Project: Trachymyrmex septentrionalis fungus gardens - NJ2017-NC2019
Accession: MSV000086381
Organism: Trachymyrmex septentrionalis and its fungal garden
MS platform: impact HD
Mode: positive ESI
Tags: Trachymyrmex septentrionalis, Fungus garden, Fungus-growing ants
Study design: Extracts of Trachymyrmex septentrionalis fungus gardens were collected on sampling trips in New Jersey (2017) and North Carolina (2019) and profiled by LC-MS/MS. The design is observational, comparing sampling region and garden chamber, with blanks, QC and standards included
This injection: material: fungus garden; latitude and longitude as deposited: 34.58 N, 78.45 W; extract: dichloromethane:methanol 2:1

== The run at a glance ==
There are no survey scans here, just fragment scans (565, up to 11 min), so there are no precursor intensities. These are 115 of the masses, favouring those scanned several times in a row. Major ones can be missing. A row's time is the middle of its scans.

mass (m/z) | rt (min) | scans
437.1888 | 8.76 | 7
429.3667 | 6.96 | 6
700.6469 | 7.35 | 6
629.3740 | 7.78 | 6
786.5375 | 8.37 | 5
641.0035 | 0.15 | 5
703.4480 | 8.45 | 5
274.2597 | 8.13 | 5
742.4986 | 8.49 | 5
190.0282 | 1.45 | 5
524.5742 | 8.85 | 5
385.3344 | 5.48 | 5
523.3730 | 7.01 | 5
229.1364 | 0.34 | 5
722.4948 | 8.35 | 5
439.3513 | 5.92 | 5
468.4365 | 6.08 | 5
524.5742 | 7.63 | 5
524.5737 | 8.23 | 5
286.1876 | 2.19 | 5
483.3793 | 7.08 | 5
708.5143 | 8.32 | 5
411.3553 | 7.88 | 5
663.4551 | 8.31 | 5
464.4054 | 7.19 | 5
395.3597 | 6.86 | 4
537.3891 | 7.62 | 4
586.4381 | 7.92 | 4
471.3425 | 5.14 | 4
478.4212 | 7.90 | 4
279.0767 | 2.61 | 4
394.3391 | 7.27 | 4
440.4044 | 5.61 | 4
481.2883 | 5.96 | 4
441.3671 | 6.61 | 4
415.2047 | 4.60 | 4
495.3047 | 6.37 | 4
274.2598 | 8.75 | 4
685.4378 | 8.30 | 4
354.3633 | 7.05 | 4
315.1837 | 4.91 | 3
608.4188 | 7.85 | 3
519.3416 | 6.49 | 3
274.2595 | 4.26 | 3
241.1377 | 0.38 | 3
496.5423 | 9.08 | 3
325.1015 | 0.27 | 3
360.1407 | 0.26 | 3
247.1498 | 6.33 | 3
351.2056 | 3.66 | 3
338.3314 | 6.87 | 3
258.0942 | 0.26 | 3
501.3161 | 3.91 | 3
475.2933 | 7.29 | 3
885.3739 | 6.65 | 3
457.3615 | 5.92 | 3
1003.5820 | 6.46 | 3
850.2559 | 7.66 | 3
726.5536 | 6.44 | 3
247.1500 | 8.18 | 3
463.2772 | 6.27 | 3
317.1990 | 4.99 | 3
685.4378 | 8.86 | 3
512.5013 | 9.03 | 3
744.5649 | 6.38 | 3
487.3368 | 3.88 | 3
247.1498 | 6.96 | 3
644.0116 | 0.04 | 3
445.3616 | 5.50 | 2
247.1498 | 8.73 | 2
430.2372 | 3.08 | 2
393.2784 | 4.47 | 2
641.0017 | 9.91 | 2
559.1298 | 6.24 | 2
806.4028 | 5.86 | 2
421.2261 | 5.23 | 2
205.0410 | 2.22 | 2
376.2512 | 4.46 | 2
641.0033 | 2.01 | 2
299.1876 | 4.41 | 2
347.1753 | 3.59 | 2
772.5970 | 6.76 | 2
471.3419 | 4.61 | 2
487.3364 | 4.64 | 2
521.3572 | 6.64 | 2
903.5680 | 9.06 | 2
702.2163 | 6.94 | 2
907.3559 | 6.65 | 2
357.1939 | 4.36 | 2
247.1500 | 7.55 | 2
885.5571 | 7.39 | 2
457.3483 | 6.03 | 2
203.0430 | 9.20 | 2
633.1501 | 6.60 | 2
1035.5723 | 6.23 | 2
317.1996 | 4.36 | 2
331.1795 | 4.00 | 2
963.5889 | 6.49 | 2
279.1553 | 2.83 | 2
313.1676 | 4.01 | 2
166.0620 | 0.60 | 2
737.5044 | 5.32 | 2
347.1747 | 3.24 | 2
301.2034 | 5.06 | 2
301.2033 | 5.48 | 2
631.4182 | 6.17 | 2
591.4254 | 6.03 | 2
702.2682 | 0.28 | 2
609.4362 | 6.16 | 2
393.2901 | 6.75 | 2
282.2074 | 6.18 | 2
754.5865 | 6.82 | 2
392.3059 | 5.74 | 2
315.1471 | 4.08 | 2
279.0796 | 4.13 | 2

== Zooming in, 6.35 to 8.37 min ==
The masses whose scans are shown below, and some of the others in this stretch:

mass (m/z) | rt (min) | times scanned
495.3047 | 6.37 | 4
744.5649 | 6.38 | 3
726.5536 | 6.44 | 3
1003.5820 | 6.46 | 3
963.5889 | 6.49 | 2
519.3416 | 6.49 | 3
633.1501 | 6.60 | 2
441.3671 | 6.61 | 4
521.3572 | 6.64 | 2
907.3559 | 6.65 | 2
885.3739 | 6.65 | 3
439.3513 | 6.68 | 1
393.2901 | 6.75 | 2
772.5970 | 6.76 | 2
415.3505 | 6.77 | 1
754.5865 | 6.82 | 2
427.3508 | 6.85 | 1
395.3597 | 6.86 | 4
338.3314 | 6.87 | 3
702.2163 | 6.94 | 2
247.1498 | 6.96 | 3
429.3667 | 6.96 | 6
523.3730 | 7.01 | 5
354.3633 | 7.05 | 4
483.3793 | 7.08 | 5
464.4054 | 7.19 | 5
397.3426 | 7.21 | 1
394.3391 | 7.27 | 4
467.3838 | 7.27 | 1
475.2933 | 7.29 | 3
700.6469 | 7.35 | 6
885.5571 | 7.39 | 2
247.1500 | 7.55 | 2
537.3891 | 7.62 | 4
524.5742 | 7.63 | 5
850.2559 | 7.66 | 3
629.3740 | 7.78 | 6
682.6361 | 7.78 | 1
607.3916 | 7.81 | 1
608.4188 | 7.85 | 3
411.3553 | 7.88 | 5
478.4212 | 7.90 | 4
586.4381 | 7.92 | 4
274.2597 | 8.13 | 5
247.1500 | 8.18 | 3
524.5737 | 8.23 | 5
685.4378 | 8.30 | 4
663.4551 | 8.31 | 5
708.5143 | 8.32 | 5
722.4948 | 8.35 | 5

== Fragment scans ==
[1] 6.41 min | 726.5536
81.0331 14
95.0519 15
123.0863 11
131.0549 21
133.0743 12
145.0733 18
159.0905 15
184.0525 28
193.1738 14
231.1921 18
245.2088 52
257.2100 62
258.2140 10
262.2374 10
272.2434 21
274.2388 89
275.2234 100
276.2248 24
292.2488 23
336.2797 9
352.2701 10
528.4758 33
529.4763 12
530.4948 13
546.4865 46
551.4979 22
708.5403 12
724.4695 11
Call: Losses from the precursor: H2O to 708.5403. Low-mass fragments fit 81.0331 C5H5O+.

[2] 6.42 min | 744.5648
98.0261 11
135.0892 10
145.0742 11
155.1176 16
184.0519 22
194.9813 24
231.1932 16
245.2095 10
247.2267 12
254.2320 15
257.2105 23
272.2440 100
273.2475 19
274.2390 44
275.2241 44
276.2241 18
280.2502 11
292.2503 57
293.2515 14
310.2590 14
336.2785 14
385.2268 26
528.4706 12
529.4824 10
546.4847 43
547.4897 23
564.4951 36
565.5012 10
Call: Best ion formula, uncertain: C41H78NO10+.

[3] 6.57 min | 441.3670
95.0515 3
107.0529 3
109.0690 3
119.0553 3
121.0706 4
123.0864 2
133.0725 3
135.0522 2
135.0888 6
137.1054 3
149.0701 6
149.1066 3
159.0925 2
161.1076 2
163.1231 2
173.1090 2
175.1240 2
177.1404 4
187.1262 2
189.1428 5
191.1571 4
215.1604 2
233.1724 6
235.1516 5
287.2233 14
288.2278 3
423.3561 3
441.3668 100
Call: Losses from the precursor: H2O to 423.3561. Low-mass fragments fit 163.1231 C10H15N2+, 161.1076 C10H13N2+.

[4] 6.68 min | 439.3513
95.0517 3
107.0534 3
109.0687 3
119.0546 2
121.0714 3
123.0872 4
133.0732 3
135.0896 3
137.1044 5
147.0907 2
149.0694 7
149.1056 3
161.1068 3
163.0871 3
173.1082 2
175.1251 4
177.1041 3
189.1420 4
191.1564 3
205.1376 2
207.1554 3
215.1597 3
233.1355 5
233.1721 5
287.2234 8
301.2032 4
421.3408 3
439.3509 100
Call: Losses from the precursor: H2O to 421.3408.

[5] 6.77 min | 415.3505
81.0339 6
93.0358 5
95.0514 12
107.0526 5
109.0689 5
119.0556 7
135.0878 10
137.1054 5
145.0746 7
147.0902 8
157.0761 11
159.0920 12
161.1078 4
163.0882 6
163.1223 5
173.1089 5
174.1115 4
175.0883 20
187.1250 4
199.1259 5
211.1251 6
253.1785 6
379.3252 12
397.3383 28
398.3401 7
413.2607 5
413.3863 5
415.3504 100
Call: Losses from the precursor: H2O to 397.3383. Low-mass fragments fit 159.0920 C10H11N2+, 157.0761 C10H9N2+, 81.0339 C5H5O+.

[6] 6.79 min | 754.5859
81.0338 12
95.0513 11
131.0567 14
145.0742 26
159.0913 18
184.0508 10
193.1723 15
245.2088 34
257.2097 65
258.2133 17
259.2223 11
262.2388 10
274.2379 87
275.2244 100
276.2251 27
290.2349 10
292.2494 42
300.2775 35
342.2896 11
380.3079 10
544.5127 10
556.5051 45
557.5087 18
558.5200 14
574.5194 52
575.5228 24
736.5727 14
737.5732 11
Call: Losses from the precursor: H2O to 736.5727. Low-mass fragments fit 159.0913 C10H11N2+, 81.0338 C5H5O+.

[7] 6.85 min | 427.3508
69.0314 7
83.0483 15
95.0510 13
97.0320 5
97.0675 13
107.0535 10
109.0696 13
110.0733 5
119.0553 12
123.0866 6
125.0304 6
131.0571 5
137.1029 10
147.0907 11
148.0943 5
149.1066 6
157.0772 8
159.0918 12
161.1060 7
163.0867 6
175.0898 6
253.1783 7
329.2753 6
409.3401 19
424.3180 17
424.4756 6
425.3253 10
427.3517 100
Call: Losses from the precursor: H2O to 409.3401. Low-mass fragments fit 159.0918 C10H11N2+.

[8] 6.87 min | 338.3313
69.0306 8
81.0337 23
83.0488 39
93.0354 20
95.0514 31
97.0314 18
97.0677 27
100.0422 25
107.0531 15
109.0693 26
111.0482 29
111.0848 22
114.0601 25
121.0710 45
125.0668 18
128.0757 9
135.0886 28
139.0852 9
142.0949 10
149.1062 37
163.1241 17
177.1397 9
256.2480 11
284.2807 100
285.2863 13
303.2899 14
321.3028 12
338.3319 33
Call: Low-mass fragments fit 83.0488 C5H7O+, 81.0337 C5H5O+.

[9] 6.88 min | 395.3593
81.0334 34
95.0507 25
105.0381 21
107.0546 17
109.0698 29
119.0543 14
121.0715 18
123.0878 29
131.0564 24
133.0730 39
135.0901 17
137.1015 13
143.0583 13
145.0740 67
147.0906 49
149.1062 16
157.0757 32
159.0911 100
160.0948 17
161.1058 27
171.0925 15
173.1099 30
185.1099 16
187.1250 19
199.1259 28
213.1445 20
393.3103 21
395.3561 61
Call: Low-mass fragments fit 157.0757 C10H9N2+, 81.0334 C5H5O+.

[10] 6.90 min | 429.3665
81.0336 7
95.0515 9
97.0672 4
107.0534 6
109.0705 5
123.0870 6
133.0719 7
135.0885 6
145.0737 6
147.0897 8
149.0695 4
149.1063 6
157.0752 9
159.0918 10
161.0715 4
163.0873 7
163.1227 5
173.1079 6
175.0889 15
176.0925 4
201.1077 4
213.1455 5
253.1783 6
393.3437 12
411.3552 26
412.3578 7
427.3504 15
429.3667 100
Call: Losses from the precursor: H2O to 411.3552, 2 H2O to 393.3437. Low-mass fragments fit 163.1227 C10H15N2+, 159.0918 C10H11N2+, 81.0336 C5H5O+.

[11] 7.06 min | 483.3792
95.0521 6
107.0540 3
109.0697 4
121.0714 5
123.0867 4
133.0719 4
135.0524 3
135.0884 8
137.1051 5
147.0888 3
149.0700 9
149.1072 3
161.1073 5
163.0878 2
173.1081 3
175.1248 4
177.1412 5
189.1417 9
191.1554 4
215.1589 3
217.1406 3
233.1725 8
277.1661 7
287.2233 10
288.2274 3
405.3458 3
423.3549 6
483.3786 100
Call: Low-mass fragments fit 161.1073 C10H13N2+, 149.1072 C9H13N2+.

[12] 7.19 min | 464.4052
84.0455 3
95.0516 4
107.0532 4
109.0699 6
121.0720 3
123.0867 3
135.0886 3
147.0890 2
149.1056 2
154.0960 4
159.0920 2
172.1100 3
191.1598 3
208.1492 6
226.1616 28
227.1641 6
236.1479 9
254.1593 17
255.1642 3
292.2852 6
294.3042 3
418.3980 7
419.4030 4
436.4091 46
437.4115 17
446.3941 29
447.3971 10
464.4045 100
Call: Losses from the precursor: H2O to 446.3941, CO to 436.4091, CH2O2 to 418.3980.

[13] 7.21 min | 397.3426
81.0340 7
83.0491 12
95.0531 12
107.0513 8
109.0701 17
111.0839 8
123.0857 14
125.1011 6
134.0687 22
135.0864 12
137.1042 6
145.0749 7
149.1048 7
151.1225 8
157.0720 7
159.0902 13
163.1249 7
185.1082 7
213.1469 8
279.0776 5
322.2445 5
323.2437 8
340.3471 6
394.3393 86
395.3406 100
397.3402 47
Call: Low-mass fragments fit 151.1225 C9H15N2+, 83.0491 C5H7O+, 81.0340 C5H5O+.

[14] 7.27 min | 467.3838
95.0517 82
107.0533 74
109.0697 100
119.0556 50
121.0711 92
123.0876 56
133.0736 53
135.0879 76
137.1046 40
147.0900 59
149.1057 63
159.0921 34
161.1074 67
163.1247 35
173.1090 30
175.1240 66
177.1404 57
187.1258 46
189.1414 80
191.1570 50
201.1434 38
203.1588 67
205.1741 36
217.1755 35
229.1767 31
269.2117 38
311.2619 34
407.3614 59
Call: Losses from the precursor: C2H4O2 to 407.3614. Low-mass fragments fit 161.1074 C10H13N2+, 159.0921 C10H11N2+.

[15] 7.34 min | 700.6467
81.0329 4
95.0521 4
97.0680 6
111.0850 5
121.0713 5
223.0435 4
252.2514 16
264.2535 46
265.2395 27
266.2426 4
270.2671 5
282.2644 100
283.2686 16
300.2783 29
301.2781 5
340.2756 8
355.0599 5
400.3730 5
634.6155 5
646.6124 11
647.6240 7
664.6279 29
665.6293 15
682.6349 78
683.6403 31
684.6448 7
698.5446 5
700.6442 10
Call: Best ion formula, uncertain: C42H86NO6+. A better scan would help confirm this.

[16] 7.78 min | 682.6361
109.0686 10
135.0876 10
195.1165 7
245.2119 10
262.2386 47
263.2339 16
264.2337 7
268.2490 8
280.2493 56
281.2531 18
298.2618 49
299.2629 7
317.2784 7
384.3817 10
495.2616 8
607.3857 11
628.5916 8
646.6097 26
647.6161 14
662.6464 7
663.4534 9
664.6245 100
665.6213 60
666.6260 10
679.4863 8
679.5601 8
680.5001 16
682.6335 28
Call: Lipid Cer 42:1;O4 (C42H83NO5, [M+H]+); chains and positions are not fixed.

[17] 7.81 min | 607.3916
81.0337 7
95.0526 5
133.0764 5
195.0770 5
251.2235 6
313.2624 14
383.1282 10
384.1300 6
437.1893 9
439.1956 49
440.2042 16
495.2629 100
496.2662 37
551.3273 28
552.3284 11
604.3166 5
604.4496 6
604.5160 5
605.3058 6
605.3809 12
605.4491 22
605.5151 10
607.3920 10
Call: Losses from the precursor: C4H8 to 551.3273. Low-mass fragments fit 133.0764 C8H9N2+, 81.0337 C5H5O+.

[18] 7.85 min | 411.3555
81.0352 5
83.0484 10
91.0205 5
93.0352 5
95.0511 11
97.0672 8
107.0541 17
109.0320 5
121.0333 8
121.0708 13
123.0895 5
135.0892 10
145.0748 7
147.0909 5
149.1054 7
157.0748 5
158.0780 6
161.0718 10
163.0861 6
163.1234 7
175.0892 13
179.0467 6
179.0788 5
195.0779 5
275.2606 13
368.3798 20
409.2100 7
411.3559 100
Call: Low-mass fragments fit 163.1234 C10H15N2+, 163.0861 C9H11N2O+.

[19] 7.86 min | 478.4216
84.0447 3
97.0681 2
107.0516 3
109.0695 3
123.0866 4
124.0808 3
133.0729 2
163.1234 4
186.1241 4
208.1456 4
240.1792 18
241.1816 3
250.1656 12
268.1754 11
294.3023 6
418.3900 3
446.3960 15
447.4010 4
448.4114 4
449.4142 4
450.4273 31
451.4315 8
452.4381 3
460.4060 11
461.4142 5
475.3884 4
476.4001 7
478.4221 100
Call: Low-mass fragments fit 163.1234 C10H15N2+, 84.0447 C4H6NO+.

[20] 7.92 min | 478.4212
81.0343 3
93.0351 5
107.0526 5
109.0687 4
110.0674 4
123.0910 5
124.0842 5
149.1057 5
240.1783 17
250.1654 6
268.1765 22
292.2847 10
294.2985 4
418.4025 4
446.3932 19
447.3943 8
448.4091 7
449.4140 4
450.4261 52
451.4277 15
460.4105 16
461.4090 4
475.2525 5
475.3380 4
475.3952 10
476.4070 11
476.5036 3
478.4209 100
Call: Losses from the precursor: H2O to 460.4105, CO to 450.4261, CH2O to 448.4091, CH4O to 446.3932.

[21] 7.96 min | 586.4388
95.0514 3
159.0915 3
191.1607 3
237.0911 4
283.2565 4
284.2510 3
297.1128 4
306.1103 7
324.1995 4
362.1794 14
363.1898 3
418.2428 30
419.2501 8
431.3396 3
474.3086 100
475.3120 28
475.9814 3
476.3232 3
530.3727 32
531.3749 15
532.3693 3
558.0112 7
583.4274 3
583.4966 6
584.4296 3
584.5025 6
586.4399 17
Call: Best ion formula, uncertain: C36H61NO3P+. A better scan would help confirm this.

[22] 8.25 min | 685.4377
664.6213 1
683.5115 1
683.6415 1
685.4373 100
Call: Composition C42H63NaO4P+; not identified further. This ion alone may not settle the call.

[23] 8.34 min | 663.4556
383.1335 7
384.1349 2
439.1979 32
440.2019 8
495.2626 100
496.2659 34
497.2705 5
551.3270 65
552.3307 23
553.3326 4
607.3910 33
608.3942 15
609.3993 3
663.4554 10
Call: [M+H]+, C42H63O4P, CC(C)(C)c1cc(C(C)(C)C)ccc1OP(=O)(Oc1ccc(C(C)(C)C)cc1C(C)(C)C)Oc1ccc(C(C)(C)C)cc1C(C)(C)C, Tris(2,4-di-tert-butylphenyl)phosphate [level 2].
Peak assignments:
551.3270 C34H48O4P+
607.3910 C38H56O4P+
663.4554 C42H64O4P+ (precursor)

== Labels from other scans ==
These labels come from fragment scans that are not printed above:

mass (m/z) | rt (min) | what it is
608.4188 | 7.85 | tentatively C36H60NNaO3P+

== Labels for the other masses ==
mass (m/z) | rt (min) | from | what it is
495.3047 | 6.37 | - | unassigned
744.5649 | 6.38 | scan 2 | tentatively C41H78NO10+
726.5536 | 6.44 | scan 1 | unassigned
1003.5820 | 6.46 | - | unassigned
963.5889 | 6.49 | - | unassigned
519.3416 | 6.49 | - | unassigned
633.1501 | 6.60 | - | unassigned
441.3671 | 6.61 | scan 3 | unassigned
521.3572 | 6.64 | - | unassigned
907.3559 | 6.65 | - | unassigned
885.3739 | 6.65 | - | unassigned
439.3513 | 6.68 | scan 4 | unassigned
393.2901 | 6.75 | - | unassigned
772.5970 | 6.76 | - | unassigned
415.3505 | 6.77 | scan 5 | unassigned
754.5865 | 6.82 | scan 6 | unassigned
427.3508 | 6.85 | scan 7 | unassigned
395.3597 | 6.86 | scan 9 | unassigned
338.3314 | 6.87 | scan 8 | unassigned
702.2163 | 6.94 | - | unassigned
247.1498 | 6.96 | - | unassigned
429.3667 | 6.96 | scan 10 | unassigned
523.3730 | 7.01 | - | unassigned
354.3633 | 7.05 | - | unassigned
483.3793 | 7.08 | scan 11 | unassigned
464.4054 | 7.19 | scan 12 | unassigned
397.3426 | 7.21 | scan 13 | unassigned
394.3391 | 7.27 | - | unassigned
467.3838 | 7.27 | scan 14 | unassigned
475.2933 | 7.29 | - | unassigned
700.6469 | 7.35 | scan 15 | tentatively C42H86NO6+
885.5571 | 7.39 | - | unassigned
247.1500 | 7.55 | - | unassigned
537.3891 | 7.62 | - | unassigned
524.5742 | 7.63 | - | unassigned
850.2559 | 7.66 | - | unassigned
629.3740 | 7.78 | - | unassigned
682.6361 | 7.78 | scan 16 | likely Cer 42:1;O4, C42H83NO5 [M+H]+
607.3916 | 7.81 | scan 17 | unassigned
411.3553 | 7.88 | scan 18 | unassigned
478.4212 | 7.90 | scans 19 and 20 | unassigned
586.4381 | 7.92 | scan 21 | tentatively C36H61NO3P+
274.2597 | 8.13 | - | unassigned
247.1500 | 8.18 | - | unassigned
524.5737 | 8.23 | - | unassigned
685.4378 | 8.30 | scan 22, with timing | probably [M+Na]+ of the molecule that gives 663.4551 (putatively Tris(2,4-di-tert-butylphenyl)phosphate), usually a lab contaminant
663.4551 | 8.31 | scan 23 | putatively Tris(2,4-di-tert-butylphenyl)phosphate, C42H63O4P [M+H]+, usually a lab contaminant
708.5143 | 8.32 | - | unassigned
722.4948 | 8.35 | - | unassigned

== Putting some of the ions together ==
- At 8.31 min, 2 masses probably come from one molecule, putatively Tris(2,4-di-tert-butylphenyl)phosphate (C42H63O4P), usually a lab contaminant: 663.4551 [M+H]+ and 685.4378 [M+Na]+.